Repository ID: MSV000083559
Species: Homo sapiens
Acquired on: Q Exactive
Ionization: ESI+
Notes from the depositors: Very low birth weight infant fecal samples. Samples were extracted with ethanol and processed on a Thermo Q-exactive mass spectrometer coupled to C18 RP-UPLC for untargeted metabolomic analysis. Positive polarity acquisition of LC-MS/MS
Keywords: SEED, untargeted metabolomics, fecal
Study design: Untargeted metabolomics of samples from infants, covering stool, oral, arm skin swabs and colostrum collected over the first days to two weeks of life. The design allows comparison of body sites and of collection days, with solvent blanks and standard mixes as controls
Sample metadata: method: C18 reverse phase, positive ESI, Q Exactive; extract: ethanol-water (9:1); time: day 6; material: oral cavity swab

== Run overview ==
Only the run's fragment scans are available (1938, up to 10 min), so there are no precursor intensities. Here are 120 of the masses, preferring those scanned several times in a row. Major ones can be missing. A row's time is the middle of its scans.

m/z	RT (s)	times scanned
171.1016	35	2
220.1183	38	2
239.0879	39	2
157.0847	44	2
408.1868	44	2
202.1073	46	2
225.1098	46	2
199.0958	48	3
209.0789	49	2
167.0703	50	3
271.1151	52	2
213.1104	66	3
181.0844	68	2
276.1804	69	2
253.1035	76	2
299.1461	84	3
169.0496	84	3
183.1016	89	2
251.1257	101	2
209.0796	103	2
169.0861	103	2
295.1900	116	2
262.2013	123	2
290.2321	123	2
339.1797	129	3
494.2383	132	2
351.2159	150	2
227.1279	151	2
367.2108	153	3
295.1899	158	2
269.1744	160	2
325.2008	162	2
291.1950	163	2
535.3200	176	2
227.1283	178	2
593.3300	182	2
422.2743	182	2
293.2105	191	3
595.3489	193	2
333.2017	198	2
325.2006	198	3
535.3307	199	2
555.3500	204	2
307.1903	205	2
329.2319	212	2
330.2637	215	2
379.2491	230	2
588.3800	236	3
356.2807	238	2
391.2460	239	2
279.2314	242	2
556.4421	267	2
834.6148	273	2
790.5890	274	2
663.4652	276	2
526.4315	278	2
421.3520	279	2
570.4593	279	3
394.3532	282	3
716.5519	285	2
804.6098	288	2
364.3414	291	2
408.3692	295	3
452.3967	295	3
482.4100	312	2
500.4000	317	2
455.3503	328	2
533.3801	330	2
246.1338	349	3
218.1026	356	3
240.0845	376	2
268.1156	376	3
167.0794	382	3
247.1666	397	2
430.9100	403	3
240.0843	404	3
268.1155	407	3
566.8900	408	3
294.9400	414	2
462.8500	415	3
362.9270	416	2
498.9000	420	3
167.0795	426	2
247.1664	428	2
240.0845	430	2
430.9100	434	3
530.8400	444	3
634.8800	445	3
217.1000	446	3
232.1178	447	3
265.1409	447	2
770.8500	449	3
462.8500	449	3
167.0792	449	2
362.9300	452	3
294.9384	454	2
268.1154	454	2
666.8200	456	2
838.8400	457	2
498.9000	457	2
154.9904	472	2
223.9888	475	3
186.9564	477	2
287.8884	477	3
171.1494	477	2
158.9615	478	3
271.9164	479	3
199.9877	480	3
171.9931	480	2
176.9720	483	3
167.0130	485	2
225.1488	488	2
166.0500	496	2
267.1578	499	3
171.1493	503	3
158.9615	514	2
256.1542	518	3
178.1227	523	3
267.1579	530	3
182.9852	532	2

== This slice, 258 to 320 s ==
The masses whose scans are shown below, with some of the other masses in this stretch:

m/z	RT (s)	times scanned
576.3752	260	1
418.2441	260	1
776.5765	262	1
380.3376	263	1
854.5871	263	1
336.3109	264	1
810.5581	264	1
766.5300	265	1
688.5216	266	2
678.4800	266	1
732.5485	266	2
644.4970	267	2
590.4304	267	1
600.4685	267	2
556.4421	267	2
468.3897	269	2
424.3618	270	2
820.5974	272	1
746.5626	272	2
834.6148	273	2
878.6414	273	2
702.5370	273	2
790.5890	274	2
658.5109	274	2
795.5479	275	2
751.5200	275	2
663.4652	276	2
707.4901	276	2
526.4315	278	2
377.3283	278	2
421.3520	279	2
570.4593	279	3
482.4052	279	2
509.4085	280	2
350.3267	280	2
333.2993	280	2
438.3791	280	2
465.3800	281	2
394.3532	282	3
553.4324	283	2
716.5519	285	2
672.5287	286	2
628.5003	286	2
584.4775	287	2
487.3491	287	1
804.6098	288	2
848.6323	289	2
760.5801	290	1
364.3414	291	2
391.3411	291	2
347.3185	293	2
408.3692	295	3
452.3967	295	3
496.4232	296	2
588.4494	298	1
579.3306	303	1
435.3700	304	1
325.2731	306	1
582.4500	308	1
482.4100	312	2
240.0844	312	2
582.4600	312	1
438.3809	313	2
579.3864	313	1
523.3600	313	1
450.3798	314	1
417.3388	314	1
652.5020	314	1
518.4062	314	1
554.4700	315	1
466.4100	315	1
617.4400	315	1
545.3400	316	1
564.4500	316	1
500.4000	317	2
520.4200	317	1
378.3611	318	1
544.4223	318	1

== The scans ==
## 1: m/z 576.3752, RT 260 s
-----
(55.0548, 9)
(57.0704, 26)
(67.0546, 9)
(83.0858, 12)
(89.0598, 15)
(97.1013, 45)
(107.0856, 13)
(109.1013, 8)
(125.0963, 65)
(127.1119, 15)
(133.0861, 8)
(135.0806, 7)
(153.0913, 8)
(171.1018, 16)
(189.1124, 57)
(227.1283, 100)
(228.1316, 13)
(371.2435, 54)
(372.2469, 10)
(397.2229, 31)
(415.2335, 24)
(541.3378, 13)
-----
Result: Best ion formula, uncertain: C29H54NO10+.
Fragment ions:
541.3378 C29H49O9+ (H2O + NH3 lost)
415.2335 C21H35O8+ (C8H19NO2 lost)
371.2435 C20H35O6+
227.1283 C12H19O4+
189.1124 C9H17O4+
171.1018 C9H15O3+
153.0913 C9H13O2+
133.0861 C6H13O3+
127.1119 C8H15O+
109.1013 C8H13+
107.0856 C8H11+
97.1013 C7H13+
89.0598 C4H9O2+
83.0858 C6H11+
67.0546 C5H7+
57.0704 C4H9+
55.0548 C4H7+

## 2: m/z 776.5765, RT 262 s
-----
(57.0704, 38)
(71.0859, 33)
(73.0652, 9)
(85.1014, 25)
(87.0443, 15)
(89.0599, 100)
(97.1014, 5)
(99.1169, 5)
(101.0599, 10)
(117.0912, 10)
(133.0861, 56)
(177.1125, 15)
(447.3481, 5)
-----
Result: Likely formula C38H78O14 ([M+NH4]+, ion C38H82NO14+). Confidence 0.85.
Fragment ions:
177.1125 C8H17O4+
133.0861 C6H13O3+
117.0912 C6H13O2+
101.0599 C5H9O2+
99.1169 C7H15+
97.1014 C7H13+
89.0599 C4H9O2+
87.0443 C4H7O2+
85.1014 C6H13+
73.0652 C4H9O+
71.0859 C5H11+
57.0704 C4H9+

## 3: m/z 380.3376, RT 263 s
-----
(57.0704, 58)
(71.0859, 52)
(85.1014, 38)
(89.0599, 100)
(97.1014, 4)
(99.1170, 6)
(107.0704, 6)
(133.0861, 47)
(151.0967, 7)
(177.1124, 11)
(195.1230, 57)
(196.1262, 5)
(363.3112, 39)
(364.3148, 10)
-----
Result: Likely 3,6,9,12-Tetraoxatetracosan-1-ol, CCCCCCCCCCCCOCCOCCOCCOCCO or a close isomer (C20H42O5, [M+NH4]+). Confidence 0.79.
Fragment ions:
363.3112 C20H43O5+ (NH3 lost)
195.1230 C8H19O5+ (C12H27N lost)
151.0967 C6H15O4+
107.0704 C4H11O3+
99.1170 C7H15+
97.1014 C7H13+
85.1014 C6H13+
71.0859 C5H11+
57.0704 C4H9+

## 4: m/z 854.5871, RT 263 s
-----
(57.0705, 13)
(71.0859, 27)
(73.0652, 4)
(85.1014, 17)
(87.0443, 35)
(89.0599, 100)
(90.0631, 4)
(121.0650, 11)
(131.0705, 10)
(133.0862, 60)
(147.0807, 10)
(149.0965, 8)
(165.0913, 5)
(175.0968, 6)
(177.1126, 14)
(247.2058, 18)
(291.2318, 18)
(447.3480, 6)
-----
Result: [M+NH4]+ of C43H80O15; a weak lead is CCCCCCCCCc1ccc(OCCOCCOCCOCCOCCOCCOCCOCCOCCOCCOCCOCCOCCOCCO)cc1 or something close to it. Confidence 0.52.
Chance of each structure for C43H80O15 [M+NH4]+:
CCCCCCCCCc1ccc(OCCOCCOCCOCCOCCOCCOCCOCCOCCOCCOCCOCCOCCOCCO)cc1 0.33
CCC(C)CCC(CC)c1ccc(OCCOCCOCCOCCOCCOCCOCCOCCOCCOCCOCCOCCOCCOCCO)cc1 0.06
CCCCCCC(C)(C)c1ccc(OCCOCCOCCOCCOCCOCCOCCOCCOCCOCCOCCOCCOCCOCCO)cc1 0.04
something else 0.57
Fragment ions:
447.3480 C28H47O4+
291.2318 C19H31O2+
247.2058 C17H27O+
177.1126 C8H17O4+
175.0968 C8H15O4+
165.0913 C10H13O2+
149.0965 C10H13O+
147.0807 C10H11O+
133.0862 C6H13O3+
131.0705 C6H11O3+
121.0650 C8H9O+
89.0599 C4H9O2+
87.0443 C4H7O2+
85.1014 C6H13+
73.0652 C4H9O+
71.0859 C5H11+
57.0705 C4H9+

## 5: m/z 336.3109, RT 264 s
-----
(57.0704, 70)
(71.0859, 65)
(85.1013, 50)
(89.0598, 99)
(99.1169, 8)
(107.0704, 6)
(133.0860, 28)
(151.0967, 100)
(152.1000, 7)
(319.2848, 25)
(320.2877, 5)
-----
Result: Likely Triethylene Glycol Monododecyl Ether, CCCCCCCCCCCCOCCOCCOCCO or a close isomer (C18H38O4, [M+NH4]+). Confidence 0.79.
Fragment ions:
319.2848 C18H39O4+ (NH3 lost)
151.0967 C6H15O4+ (C12H27N lost)
107.0704 C4H11O3+
99.1169 C7H15+
85.1013 C6H13+
71.0859 C5H11+
57.0704 C4H9+

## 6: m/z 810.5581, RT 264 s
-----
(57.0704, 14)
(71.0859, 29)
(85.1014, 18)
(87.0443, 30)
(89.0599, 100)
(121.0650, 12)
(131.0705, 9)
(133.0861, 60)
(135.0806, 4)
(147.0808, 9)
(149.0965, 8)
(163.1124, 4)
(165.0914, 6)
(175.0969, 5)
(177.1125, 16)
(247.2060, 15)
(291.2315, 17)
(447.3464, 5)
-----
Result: [M+NH4]+ of C41H76O14; a weak lead is CCCCCCCCCc1ccc(OCCOCCOCCOCCOCCOCCOCCOCCOCCOCCOCCOCCOCCO)cc1 or something close to it. Confidence 0.52.
Chance of each structure for C41H76O14 [M+NH4]+:
CCCCCCCCCc1ccc(OCCOCCOCCOCCOCCOCCOCCOCCOCCOCCOCCOCCOCCO)cc1 0.23
CCCCCCC(C)(C)c1ccc(OCCOCCOCCOCCOCCOCCOCCOCCOCCOCCOCCOCCOCCO)cc1 0.05
CCC(C)CCC(CC)c1ccc(OCCOCCOCCOCCOCCOCCOCCOCCOCCOCCOCCOCCOCCO)cc1 0.05
CCCCCC(C)(CC)c1ccc(OCCOCCOCCOCCOCCOCCOCCOCCOCCOCCOCCOCCOCCO)cc1 0.03
something else 0.64
Fragment ions:
291.2315 C19H31O2+
247.2060 C17H27O+
177.1125 C8H17O4+
175.0969 C8H15O4+
165.0914 C10H13O2+
163.1124 C11H15O+
149.0965 C10H13O+
147.0808 C10H11O+
133.0861 C6H13O3+
131.0705 C6H11O3+
121.0650 C8H9O+
89.0599 C4H9O2+
87.0443 C4H7O2+
85.1014 C6H13+
71.0859 C5H11+
57.0704 C4H9+

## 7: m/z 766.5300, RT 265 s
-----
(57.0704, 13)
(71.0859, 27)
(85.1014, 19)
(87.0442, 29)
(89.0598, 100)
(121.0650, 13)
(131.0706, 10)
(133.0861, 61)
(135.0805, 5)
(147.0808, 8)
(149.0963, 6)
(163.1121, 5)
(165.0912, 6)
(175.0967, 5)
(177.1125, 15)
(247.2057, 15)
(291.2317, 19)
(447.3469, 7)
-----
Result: [M+NH4]+ of C39H72O13; a weak lead is CCCCCCCCCc1ccc(OCCOCCOCCOCCOCCOCCOCCOCCOCCOCCOCCOCCO)cc1 or something close to it. Confidence 0.52.
Chance of each structure for C39H72O13 [M+NH4]+:
CCCCCCCCCc1ccc(OCCOCCOCCOCCOCCOCCOCCOCCOCCOCCOCCOCCO)cc1 0.33
CCCCCCC(C)(C)c1ccc(OCCOCCOCCOCCOCCOCCOCCOCCOCCOCCOCCOCCO)cc1 0.04
something else 0.63
Fragment ions:
291.2317 C19H31O2+
247.2057 C17H27O+
177.1125 C8H17O4+
175.0967 C8H15O4+
165.0912 C10H13O2+
163.1121 C11H15O+
149.0963 C10H13O+
147.0808 C10H11O+
133.0861 C6H13O3+
131.0706 C6H11O3+
121.0650 C8H9O+
89.0598 C4H9O2+
87.0442 C4H7O2+
85.1014 C6H13+
71.0859 C5H11+
57.0704 C4H9+

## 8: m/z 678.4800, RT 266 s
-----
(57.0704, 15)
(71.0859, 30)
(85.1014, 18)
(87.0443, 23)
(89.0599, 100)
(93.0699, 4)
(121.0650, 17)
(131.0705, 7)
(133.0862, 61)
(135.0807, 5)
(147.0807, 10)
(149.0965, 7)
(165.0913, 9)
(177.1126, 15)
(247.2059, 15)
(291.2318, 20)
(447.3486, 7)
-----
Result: Likely formula C35H64O11 ([M+NH4]+, ion C35H68NO11+). Confidence 0.97.
Chance of each structure for C35H64O11 [M+NH4]+:
CCCCCCCCCc1ccc(OCCOCCOCCOCCOCCOCCOCCOCCOCCOCCO)cc1 0.29
CCCCCCC(C)(C)c1ccc(OCCOCCOCCOCCOCCOCCOCCOCCOCCOCCO)cc1 0.14
CC(C)C(C)CC(C)(C)c1ccc(OCCOCCOCCOCCOCCOCCOCCOCCOCCOCCO)cc1 0.06
CC(C)CCCCCCc1ccc(OCCOCCOCCOCCOCCOCCOCCOCCOCCOCCO)cc1 0.03
something else 0.48
Fragment ions:
291.2318 C19H31O2+
247.2059 C17H27O+
177.1126 C8H17O4+
165.0913 C10H13O2+
149.0965 C10H13O+
147.0807 C10H11O+
133.0862 C6H13O3+
131.0705 C6H11O3+
121.0650 C8H9O+
93.0699 C7H9+
89.0599 C4H9O2+
87.0443 C4H7O2+
85.1014 C6H13+
71.0859 C5H11+
57.0704 C4H9+

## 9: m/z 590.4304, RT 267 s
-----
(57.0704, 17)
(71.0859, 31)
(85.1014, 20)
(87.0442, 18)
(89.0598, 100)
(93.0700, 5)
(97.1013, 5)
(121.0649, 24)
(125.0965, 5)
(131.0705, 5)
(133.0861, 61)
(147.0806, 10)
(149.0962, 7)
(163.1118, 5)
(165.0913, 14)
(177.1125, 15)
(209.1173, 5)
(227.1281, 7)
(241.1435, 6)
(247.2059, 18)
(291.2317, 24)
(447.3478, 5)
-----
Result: Likely formula C31H56O9 ([M+NH4]+, ion C31H60NO9+). Confidence 0.72.
Chance of each structure for C31H56O9 [M+NH4]+:
CCCCCCCCCc1ccc(OCCOCCOCCOCCOCCOCCOCCOCCO)cc1 0.22
CCCCCCC(C)(C)c1ccc(OCCOCCOCCOCCOCCOCCOCCOCCO)cc1 0.05
something else 0.73
Fragment ions:
447.3478 C28H47O4+
291.2317 C19H31O2+
247.2059 C17H27O+
241.1435 C13H21O4+
227.1281 C12H19O4+
209.1173 C12H17O3+
165.0913 C10H13O2+
163.1118 C11H15O+
149.0962 C10H13O+
147.0806 C10H11O+
131.0705 C6H11O3+
121.0649 C8H9O+
97.1013 C7H13+
93.0700 C7H9+
87.0442 C4H7O2+
85.1014 C6H13+
71.0859 C5H11+
57.0704 C4H9+

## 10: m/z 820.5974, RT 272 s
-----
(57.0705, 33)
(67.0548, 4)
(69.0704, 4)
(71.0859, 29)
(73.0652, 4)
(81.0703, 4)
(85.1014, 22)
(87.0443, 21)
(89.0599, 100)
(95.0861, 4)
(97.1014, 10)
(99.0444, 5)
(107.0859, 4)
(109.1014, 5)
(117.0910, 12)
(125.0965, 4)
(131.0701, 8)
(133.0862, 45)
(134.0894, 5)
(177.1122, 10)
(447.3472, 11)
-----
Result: Likely formula C40H82O15 ([M+NH4]+, ion C40H86NO15+). Confidence 0.86.
Fragment ions:
447.3472 C28H47O4+
177.1122 C8H17O4+
133.0862 C6H13O3+
131.0701 C6H11O3+
117.0910 C6H13O2+
109.1014 C8H13+
107.0859 C8H11+
99.0444 C5H7O2+
97.1014 C7H13+
95.0861 C7H11+
89.0599 C4H9O2+
87.0443 C4H7O2+
85.1014 C6H13+
81.0703 C6H9+
73.0652 C4H9O+
71.0859 C5H11+
69.0704 C5H9+
67.0548 C5H7+
57.0705 C4H9+

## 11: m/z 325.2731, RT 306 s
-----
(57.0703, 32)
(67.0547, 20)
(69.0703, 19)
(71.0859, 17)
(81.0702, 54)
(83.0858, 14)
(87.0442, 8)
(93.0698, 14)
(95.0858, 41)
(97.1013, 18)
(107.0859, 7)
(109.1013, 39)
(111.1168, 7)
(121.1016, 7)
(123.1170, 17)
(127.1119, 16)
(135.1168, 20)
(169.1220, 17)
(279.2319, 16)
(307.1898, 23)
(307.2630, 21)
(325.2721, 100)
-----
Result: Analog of FOH 18:2; mass difference +58.0055, +C2H2O2. Likely C20H36O3, observed as [M+H]+. Treat the relationship as a lead only.
Fragment ions:
325.2721 precursor
307.2630 C20H35O2+ (H2O lost)
169.1220 C10H17O2+ (C10H20O lost)
135.1168 C10H15+ (C10H22O3 lost)
123.1170 C9H15+
111.1168 C8H15+
109.1013 C8H13+
107.0859 C8H11+
97.1013 C7H13+
95.0858 C7H11+
93.0698 C7H9+
87.0442 C4H7O2+
83.0858 C6H11+
81.0702 C6H9+
71.0859 C5H11+
69.0703 C5H9+
67.0547 C5H7+
57.0703 C4H9+

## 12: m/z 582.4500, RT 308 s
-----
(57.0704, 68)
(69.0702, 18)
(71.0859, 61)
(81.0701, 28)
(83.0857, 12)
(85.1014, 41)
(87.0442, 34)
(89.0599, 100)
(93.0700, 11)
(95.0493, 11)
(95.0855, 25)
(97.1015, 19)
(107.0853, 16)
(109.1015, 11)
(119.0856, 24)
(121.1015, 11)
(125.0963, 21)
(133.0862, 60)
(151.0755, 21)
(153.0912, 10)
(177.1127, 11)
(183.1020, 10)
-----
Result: Fragments with one fitting formula: 119.0856 C9H11+, 109.1015 C8H13+, 107.0853 C8H11+, 97.1015 C7H13+, 95.0855 C7H11+, 93.0700 C7H9+, 89.0599 C4H9O2+, 87.0442 C4H7O2+, 85.1014 C6H13+, 83.0857 C6H11+, 81.0701 C6H9+, 71.0859 C5H11+, 69.0702 C5H9+, 57.0704 C4H9+. Tentative formulas, best first: C30H65NO7P+ 0.15. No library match.

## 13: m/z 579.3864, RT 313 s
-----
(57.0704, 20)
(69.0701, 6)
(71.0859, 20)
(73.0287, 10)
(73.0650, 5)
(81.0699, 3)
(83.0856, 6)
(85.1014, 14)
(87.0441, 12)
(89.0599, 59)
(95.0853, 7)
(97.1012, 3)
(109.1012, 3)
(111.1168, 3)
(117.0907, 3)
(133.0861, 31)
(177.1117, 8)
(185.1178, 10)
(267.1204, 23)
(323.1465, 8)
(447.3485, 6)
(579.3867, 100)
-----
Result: Best ion formula, uncertain: C31H56NaO8+. Confidence 0.63.
Fragment ions:
579.3867 precursor
447.3485 C28H47O4+
323.1465 C15H24NaO6+
267.1204 C12H20NaO5+
185.1178 C10H17O3+
117.0907 C6H13O2+
111.1168 C8H15+
109.1012 C8H13+
97.1012 C7H13+
95.0853 C7H11+
87.0441 C4H7O2+
85.1014 C6H13+
83.0856 C6H11+
81.0699 C6H9+
73.0650 C4H9O+
73.0287 C3H5O2+
71.0859 C5H11+
69.0701 C5H9+
57.0704 C4H9+

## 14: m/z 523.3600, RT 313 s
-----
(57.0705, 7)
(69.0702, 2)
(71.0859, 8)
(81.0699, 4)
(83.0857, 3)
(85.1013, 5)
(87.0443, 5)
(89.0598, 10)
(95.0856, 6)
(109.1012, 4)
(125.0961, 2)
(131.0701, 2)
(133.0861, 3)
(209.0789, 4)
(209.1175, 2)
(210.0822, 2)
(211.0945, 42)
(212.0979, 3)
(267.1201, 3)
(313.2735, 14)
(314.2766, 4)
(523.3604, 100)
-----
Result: Best ion formula, uncertain: C28H52NaO7+.
Fragment ions:
523.3604 precursor
313.2735 C19H37O3+
267.1201 C12H20NaO5+
211.0945 C9H16NaO4+
209.1175 C12H17O3+
209.0789 C9H14NaO4+
131.0701 C6H11O3+
109.1012 C8H13+
95.0856 C7H11+
87.0443 C4H7O2+
85.1013 C6H13+
83.0857 C6H11+
81.0699 C6H9+
71.0859 C5H11+
69.0702 C5H9+
57.0705 C4H9+

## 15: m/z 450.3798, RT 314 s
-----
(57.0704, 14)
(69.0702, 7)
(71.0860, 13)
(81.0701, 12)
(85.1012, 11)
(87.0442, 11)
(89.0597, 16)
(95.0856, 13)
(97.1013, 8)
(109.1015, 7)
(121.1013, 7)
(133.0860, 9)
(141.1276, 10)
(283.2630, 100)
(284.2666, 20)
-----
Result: Ion formula C24H52NO6+; adduct and structure open.

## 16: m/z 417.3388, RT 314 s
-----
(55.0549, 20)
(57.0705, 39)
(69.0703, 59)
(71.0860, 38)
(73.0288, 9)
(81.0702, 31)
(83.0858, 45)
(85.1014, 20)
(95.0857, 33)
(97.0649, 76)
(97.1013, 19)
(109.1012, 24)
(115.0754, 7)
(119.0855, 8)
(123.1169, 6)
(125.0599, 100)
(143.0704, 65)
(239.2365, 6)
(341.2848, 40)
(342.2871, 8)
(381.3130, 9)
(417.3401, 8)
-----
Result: Best ion formula, uncertain: C27H45O3+. A better scan would help confirm this. Confidence 0.76.
Chance of each structure for C27H44O3 [M+H]+:
Calcitriol, C=C1C(=CC=C2CCCC3(C)C2CCC3C(C)CCCC(C)(C)O)CC(O)CC1O 0.05
C=C1CCC(O)C(O)C1=CC=C1CCCC2(C)C1CCC2C(C)CCCC(C)(C)O 0.03
Tacalcitol, C=C1C(=CC=C2CCCC3(C)C2CCC3C(C)CCC(O)C(C)C)CC(O)CC1O 0.03
something else 0.89
Fragment ions:
417.3401 precursor
341.2848 C24H37O+ (C3H8O2 lost)
239.2365 C16H31O+ (C11H14O2 lost)
143.0704 C7H11O3+
125.0599 C7H9O2+
123.1169 C9H15+
119.0855 C9H11+
115.0754 C6H11O2+
109.1012 C8H13+
97.1013 C7H13+
97.0649 C6H9O+
95.0857 C7H11+
85.1014 C6H13+
83.0858 C6H11+
81.0702 C6H9+
73.0288 C3H5O2+
71.0860 C5H11+
69.0703 C5H9+
57.0705 C4H9+
55.0549 C4H7+

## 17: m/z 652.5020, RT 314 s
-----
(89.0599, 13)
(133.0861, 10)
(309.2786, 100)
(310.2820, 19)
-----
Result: [M+NH4]+ of C34H66O10; a weak lead is CCCCCCCCC=CCCCCCCCC(=O)OCCOCCOCCOCCOCCOCCOCCOCCO or something close to it. Confidence 0.59.
Fragment ions:
309.2786 C20H37O2+

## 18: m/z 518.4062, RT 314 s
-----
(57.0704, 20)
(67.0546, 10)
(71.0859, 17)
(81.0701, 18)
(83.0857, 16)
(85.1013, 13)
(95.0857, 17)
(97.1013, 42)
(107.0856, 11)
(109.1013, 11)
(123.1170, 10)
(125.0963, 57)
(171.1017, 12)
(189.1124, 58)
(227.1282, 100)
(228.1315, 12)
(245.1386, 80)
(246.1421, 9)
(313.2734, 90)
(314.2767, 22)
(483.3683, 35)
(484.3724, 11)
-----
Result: Best ion formula, uncertain: C28H56NO7+.
Fragment ions:
483.3683 C28H51O6+ (H2O + NH3 lost)
313.2734 C19H37O3+
245.1386 C12H21O5+
227.1282 C12H19O4+
189.1124 C9H17O4+
171.1017 C9H15O3+
123.1170 C9H15+
109.1013 C8H13+
107.0856 C8H11+
97.1013 C7H13+
95.0857 C7H11+
85.1013 C6H13+
83.0857 C6H11+
81.0701 C6H9+
71.0859 C5H11+
67.0546 C5H7+
57.0704 C4H9+

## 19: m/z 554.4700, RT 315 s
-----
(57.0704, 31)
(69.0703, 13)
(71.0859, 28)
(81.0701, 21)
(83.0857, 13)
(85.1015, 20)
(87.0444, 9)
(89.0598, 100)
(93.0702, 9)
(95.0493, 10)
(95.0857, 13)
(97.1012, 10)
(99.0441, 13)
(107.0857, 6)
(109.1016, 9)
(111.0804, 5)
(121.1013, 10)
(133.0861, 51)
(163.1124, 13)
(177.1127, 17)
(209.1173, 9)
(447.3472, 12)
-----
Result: Fragments with one fitting formula: 163.1124 C11H15O+, 109.1016 C8H13+, 107.0857 C8H11+, 97.1012 C7H13+, 95.0857 C7H11+, 93.0702 C7H9+, 89.0598 C4H9O2+, 87.0444 C4H7O2+, 85.1015 C6H13+, 83.0857 C6H11+, 81.0701 C6H9+, 71.0859 C5H11+, 69.0703 C5H9+, 57.0704 C4H9+. No confident formula. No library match.

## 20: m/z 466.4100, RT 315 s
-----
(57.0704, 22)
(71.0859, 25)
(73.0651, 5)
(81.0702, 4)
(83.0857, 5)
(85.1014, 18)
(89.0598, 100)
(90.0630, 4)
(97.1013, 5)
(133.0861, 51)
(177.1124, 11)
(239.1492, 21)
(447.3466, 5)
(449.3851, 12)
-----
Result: [M+NH4]+ of C25H52O6; a weak lead is CCCCCCCCCCCCCCCOCCOCCOCCOCCOCCO or something close to it. Confidence 0.55.
Fragment ions:
449.3851 C25H53O6+ (NH3 lost)
239.1492 C10H23O6+
97.1013 C7H13+
85.1014 C6H13+
83.0857 C6H11+
81.0702 C6H9+
73.0651 C4H9O+
71.0859 C5H11+
57.0704 C4H9+

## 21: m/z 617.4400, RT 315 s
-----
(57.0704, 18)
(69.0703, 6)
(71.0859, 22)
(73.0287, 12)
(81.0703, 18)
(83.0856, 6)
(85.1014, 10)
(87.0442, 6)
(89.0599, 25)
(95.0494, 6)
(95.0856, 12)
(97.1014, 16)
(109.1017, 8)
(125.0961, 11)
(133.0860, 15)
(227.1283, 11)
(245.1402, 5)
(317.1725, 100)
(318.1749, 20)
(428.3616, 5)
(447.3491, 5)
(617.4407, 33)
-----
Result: Fragments with one fitting formula: 109.1017 C8H13+, 97.1014 C7H13+, 95.0856 C7H11+, 89.0599 C4H9O2+, 87.0442 C4H7O2+, 85.1014 C6H13+, 83.0856 C6H11+, 81.0703 C6H9+, 73.0287 C3H5O2+, 71.0859 C5H11+, 69.0703 C5H9+, 57.0704 C4H9+. No confident formula. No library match.

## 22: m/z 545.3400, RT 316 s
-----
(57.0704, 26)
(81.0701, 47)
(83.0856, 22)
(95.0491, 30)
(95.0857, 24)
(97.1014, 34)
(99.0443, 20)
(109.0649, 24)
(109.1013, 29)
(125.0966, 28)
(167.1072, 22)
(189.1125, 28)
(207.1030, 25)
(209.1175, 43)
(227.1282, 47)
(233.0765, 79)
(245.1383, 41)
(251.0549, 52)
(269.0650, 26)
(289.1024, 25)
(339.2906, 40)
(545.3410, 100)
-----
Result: Fragments with one fitting formula: 109.1013 C8H13+, 97.1014 C7H13+, 95.0857 C7H11+, 83.0856 C6H11+, 81.0701 C6H9+, 57.0704 C4H9+. No confident formula. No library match.

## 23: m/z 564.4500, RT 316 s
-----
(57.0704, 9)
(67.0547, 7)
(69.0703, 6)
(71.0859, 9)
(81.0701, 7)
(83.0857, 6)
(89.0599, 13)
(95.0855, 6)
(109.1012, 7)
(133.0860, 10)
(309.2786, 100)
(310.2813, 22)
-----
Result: [M+NH4]+ of C30H58O8; a weak lead is CCCCCCCCC=CCCCCCCCC(=O)OCCOCCOCCOCCOCCOCCO or something close to it. Confidence 0.68. Likely class: Fatty Acyls.
Fragment ions:
309.2786 C20H37O2+
109.1012 C8H13+
95.0855 C7H11+
83.0857 C6H11+
81.0701 C6H9+
71.0859 C5H11+
69.0703 C5H9+
67.0547 C5H7+
57.0704 C4H9+

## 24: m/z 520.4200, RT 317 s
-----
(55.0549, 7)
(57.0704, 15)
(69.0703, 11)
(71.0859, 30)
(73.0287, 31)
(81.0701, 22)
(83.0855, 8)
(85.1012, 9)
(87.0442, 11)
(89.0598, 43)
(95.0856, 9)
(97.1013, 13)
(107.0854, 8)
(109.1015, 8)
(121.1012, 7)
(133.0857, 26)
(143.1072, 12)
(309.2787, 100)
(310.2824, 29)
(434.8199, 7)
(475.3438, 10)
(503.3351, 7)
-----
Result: Likely formula C28H54O7 ([M+NH4]+, ion C28H58NO7+). Confidence 0.92.
Fragment ions:
143.1072 C8H15O2+
109.1015 C8H13+
107.0854 C8H11+
97.1013 C7H13+
95.0856 C7H11+
87.0442 C4H7O2+
85.1012 C6H13+
83.0855 C6H11+
81.0701 C6H9+
73.0287 C3H5O2+
71.0859 C5H11+
69.0703 C5H9+
57.0704 C4H9+
55.0549 C4H7+

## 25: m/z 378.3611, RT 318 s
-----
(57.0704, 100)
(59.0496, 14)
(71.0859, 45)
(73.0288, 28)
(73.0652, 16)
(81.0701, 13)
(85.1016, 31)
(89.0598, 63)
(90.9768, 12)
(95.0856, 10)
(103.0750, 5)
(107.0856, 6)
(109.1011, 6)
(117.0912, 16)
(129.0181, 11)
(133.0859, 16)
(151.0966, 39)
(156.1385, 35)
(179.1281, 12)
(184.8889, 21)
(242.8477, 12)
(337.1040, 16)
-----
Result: Fragments with one fitting formula: 109.1011 C8H13+, 107.0856 C8H11+, 95.0856 C7H11+, 89.0598 C4H9O2+, 85.1016 C6H13+, 81.0701 C6H9+, 73.0652 C4H9O+, 73.0288 C3H5O2+, 71.0859 C5H11+, 59.0496 C3H7O+, 57.0704 C4H9+. No confident formula. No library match.

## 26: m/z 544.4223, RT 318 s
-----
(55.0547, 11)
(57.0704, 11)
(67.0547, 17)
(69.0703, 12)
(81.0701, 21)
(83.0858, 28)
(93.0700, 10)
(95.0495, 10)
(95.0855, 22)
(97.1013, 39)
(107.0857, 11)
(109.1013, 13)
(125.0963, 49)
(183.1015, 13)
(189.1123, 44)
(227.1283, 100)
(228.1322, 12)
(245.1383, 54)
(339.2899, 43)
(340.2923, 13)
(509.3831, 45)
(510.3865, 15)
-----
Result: Best ion formula, uncertain: C30H58NO7+.
Fragment ions:
509.3831 C30H53O6+ (H2O + NH3 lost)
339.2899 C21H39O3+
245.1383 C12H21O5+
227.1283 C12H19O4+
189.1123 C9H17O4+
183.1015 C10H15O3+
109.1013 C8H13+
107.0857 C8H11+
97.1013 C7H13+
95.0855 C7H11+
95.0495 C6H7O+
93.0700 C7H9+
83.0858 C6H11+
81.0701 C6H9+
69.0703 C5H9+
67.0547 C5H7+
57.0704 C4H9+
55.0547 C4H7+

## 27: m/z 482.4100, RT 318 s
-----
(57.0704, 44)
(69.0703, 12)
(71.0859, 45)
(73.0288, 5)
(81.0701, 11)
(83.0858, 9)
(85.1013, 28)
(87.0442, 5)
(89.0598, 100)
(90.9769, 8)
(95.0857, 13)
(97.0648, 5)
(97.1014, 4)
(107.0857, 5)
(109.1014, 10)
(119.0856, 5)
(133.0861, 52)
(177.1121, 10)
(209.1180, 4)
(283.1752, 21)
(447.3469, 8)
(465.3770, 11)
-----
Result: Fragments with one fitting formula: 109.1014 C8H13+, 95.0857 C7H11+, 89.0598 C4H9O2+, 85.1013 C6H13+, 83.0858 C6H11+, 81.0701 C6H9+, 71.0859 C5H11+, 69.0703 C5H9+, 57.0704 C4H9+. No confident formula. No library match.

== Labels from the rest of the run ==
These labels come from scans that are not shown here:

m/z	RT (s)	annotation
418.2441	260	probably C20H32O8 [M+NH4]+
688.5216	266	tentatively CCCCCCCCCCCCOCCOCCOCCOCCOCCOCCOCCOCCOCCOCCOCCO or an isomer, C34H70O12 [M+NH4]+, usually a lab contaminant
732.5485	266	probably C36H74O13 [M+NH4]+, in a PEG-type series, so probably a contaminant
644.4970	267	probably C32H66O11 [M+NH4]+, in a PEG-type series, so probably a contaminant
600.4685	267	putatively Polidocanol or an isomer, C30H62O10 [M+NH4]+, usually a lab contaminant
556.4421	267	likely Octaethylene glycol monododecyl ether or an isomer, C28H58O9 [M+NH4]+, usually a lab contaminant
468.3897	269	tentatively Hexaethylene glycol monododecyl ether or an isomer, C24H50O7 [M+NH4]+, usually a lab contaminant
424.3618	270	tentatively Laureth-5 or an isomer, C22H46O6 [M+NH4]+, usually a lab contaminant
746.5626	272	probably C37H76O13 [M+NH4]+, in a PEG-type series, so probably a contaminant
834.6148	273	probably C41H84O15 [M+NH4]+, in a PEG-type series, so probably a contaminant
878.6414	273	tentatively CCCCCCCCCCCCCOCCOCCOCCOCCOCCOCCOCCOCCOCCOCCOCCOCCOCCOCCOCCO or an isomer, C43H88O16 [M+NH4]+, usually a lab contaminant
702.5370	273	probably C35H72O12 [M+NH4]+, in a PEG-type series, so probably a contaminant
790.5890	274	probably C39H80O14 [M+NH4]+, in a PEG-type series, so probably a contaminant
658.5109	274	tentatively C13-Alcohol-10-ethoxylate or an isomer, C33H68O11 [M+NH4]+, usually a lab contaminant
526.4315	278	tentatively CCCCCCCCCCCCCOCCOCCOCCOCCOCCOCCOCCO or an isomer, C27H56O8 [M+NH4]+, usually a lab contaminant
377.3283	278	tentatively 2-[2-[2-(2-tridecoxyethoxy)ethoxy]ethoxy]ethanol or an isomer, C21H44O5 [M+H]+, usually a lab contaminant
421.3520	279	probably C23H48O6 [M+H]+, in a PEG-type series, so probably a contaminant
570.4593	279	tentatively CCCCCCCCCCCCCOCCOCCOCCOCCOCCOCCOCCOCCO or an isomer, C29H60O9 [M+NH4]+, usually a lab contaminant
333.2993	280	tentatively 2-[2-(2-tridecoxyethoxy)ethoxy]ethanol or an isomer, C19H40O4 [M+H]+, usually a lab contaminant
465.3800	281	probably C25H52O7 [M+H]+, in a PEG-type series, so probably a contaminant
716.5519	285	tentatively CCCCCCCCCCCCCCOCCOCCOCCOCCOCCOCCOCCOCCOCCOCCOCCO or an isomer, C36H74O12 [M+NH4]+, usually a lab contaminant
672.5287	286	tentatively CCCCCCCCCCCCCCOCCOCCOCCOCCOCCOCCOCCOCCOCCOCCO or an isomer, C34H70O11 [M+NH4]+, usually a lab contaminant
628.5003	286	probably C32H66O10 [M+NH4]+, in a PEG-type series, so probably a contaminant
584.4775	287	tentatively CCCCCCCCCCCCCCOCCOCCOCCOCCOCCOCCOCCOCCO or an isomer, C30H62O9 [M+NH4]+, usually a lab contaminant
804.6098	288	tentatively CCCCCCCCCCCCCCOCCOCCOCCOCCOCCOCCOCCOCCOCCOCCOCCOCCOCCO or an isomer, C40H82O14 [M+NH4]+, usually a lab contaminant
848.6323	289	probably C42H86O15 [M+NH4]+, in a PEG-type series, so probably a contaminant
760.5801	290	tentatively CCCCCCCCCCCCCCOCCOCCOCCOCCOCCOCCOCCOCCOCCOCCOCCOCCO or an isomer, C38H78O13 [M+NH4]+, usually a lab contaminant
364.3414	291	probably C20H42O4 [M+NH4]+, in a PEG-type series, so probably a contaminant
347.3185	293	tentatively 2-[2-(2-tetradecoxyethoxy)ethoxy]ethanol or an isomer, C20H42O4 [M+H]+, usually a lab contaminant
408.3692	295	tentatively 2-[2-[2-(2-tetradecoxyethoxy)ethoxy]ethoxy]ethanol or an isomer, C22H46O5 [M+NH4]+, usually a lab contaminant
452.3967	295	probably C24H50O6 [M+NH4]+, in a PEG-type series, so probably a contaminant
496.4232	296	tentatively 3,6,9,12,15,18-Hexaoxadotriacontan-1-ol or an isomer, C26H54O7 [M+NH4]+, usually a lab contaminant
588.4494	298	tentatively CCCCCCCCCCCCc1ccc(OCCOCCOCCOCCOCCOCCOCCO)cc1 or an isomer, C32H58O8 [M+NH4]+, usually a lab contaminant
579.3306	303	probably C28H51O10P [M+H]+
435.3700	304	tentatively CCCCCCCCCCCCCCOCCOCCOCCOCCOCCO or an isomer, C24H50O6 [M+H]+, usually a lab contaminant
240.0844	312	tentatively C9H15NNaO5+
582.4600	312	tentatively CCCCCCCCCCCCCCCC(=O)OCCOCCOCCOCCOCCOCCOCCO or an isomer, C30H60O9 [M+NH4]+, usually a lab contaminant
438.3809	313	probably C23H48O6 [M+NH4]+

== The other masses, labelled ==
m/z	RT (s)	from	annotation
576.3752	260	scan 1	tentatively C29H54NO10+
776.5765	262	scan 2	probably C38H78O14 [M+NH4]+, in a PEG-type series, so probably a contaminant
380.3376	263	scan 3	likely 3,6,9,12-Tetraoxatetracosan-1-ol or an isomer, C20H42O5 [M+NH4]+, usually a lab contaminant
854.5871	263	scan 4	tentatively CCCCCCCCCc1ccc(OCCOCCOCCOCCOCCOCCOCCOCCOCCOCCOCCOCCOCCOCCO)cc1 or an isomer, C43H80O15 [M+NH4]+, usually a lab contaminant
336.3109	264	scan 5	likely Triethylene Glycol Monododecyl Ether or an isomer, C18H38O4 [M+NH4]+, usually a lab contaminant
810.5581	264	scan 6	tentatively CCCCCCCCCc1ccc(OCCOCCOCCOCCOCCOCCOCCOCCOCCOCCOCCOCCOCCO)cc1 or an isomer, C41H76O14 [M+NH4]+, usually a lab contaminant
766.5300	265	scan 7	tentatively CCCCCCCCCc1ccc(OCCOCCOCCOCCOCCOCCOCCOCCOCCOCCOCCOCCO)cc1 or an isomer, C39H72O13 [M+NH4]+, usually a lab contaminant
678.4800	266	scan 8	probably C35H64O11 [M+NH4]+
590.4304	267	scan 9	probably C31H56O9 [M+NH4]+
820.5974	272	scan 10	probably C40H82O15 [M+NH4]+, in a PEG-type series, so probably a contaminant
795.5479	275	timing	probably [M+Na]+ of the molecule that gives 790.5890 (C39H80O14), in a PEG-type series, so probably a contaminant
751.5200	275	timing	probably [M+Na]+ of the molecule that gives 746.5626 (C37H76O13), in a PEG-type series, so probably a contaminant
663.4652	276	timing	probably [M+Na]+ of the molecule that gives 658.5109 (tentatively C13-Alcohol-10-ethoxylate or an isomer), usually a lab contaminant
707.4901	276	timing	probably [M+Na]+ of the molecule that gives 702.5370 (C35H72O12), in a PEG-type series, so probably a contaminant
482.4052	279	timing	probably [M+NH4]+ of the molecule that gives 465.3800 (C25H52O7), in a PEG-type series, so probably a contaminant
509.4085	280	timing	probably [M+H]+ of the molecule that gives 526.4315 (tentatively CCCCCCCCCCCCCOCCOCCOCCOCCOCCOCCOCCO or an isomer), usually a lab contaminant
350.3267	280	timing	probably [M+NH4]+ of the molecule that gives 333.2993 (tentatively 2-[2-(2-tridecoxyethoxy)ethoxy]ethanol or an isomer), usually a lab contaminant
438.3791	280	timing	probably [M+NH4]+ of the molecule that gives 421.3520 (C23H48O6), in a PEG-type series, so probably a contaminant
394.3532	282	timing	probably [M+NH4]+ of the molecule that gives 377.3283 (C21H44O5), usually a lab contaminant
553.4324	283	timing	probably [M+H]+ of the molecule that gives 570.4593 (tentatively CCCCCCCCCCCCCOCCOCCOCCOCCOCCOCCOCCOCCO or an isomer), usually a lab contaminant
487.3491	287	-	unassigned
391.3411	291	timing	probably [M+H]+ of the molecule that gives 408.3692 (C22H46O5), usually a lab contaminant
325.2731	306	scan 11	probably C20H36O3 [M+H]+
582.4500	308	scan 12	unassigned
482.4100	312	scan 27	unassigned
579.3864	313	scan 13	tentatively C31H56NaO8+
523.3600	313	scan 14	tentatively C28H52NaO7+
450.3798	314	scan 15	probably C24H52NO6+
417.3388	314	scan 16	tentatively C27H45O3+
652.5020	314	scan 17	tentatively CCCCCCCCC=CCCCCCCCC(=O)OCCOCCOCCOCCOCCOCCOCCOCCO or an isomer, C34H66O10 [M+NH4]+, usually a lab contaminant
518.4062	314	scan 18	tentatively C28H56NO7+
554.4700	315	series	likely an ethoxylated polymer, in a series with steps of C2H4O
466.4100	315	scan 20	tentatively CCCCCCCCCCCCCCCOCCOCCOCCOCCOCCO or an isomer, C25H52O6 [M+NH4]+, usually a lab contaminant
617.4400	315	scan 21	unassigned
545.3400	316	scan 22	unassigned
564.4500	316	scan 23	tentatively CCCCCCCCC=CCCCCCCCC(=O)OCCOCCOCCOCCOCCOCCO or an isomer, C30H58O8 [M+NH4]+, usually a lab contaminant
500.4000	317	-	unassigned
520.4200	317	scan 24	probably C28H54O7 [M+NH4]+
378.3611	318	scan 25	unassigned
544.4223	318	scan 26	tentatively C30H58NO7+

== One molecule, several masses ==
- At 272 s, 2 masses probably come from one molecule, C37H76O13, in a PEG-type series, so probably a contaminant: 746.5626 [M+NH4]+ and 751.5200 [M+Na]+.
- At 273 s, 2 masses probably come from one molecule, C35H72O12, in a PEG-type series, so probably a contaminant: 702.5370 [M+NH4]+ and 707.4901 [M+Na]+.
- At 274 s, 2 masses probably come from one molecule, C39H80O14, in a PEG-type series, so probably a contaminant: 790.5890 [M+NH4]+ and 795.5479 [M+Na]+.
- At 274 s, 2 masses probably come from one molecule, tentatively C13-Alcohol-10-ethoxylate or an isomer (C33H68O11), usually a lab contaminant: 658.5109 [M+NH4]+ and 663.4652 [M+Na]+.
- At 278 s, 2 masses probably come from one molecule, tentatively CCCCCCCCCCCCCOCCOCCOCCOCCOCCOCCOCCO or an isomer (C27H56O8), usually a lab contaminant: 526.4315 [M+NH4]+ and 509.4085 [M+H]+.
- At 278 s, 2 masses probably come from one molecule, tentatively 2-[2-[2-(2-tridecoxyethoxy)ethoxy]ethoxy]ethanol or an isomer (C21H44O5), usually a lab contaminant: 377.3283 [M+H]+ and 394.3532 [M+NH4]+.
- At 279 s, 2 masses probably come from one molecule, C23H48O6, in a PEG-type series, so probably a contaminant: 421.3520 [M+H]+ and 438.3791 [M+NH4]+.
- At 279 s, 2 masses probably come from one molecule, tentatively CCCCCCCCCCCCCOCCOCCOCCOCCOCCOCCOCCOCCO or an isomer (C29H60O9), usually a lab contaminant: 570.4593 [M+NH4]+ and 553.4324 [M+H]+.
- At 280 s, 2 masses probably come from one molecule, tentatively 2-[2-(2-tridecoxyethoxy)ethoxy]ethanol or an isomer (C19H40O4), usually a lab contaminant: 333.2993 [M+H]+ and 350.3267 [M+NH4]+.
- At 281 s, 2 masses probably come from one molecule, C25H52O7, in a PEG-type series, so probably a contaminant: 465.3800 [M+H]+ and 482.4052 [M+NH4]+.
- At 295 s, 2 masses probably come from one molecule, tentatively 2-[2-[2-(2-tetradecoxyethoxy)ethoxy]ethoxy]ethanol or an isomer (C22H46O5), usually a lab contaminant: 408.3692 [M+NH4]+ and 391.3411 [M+H]+.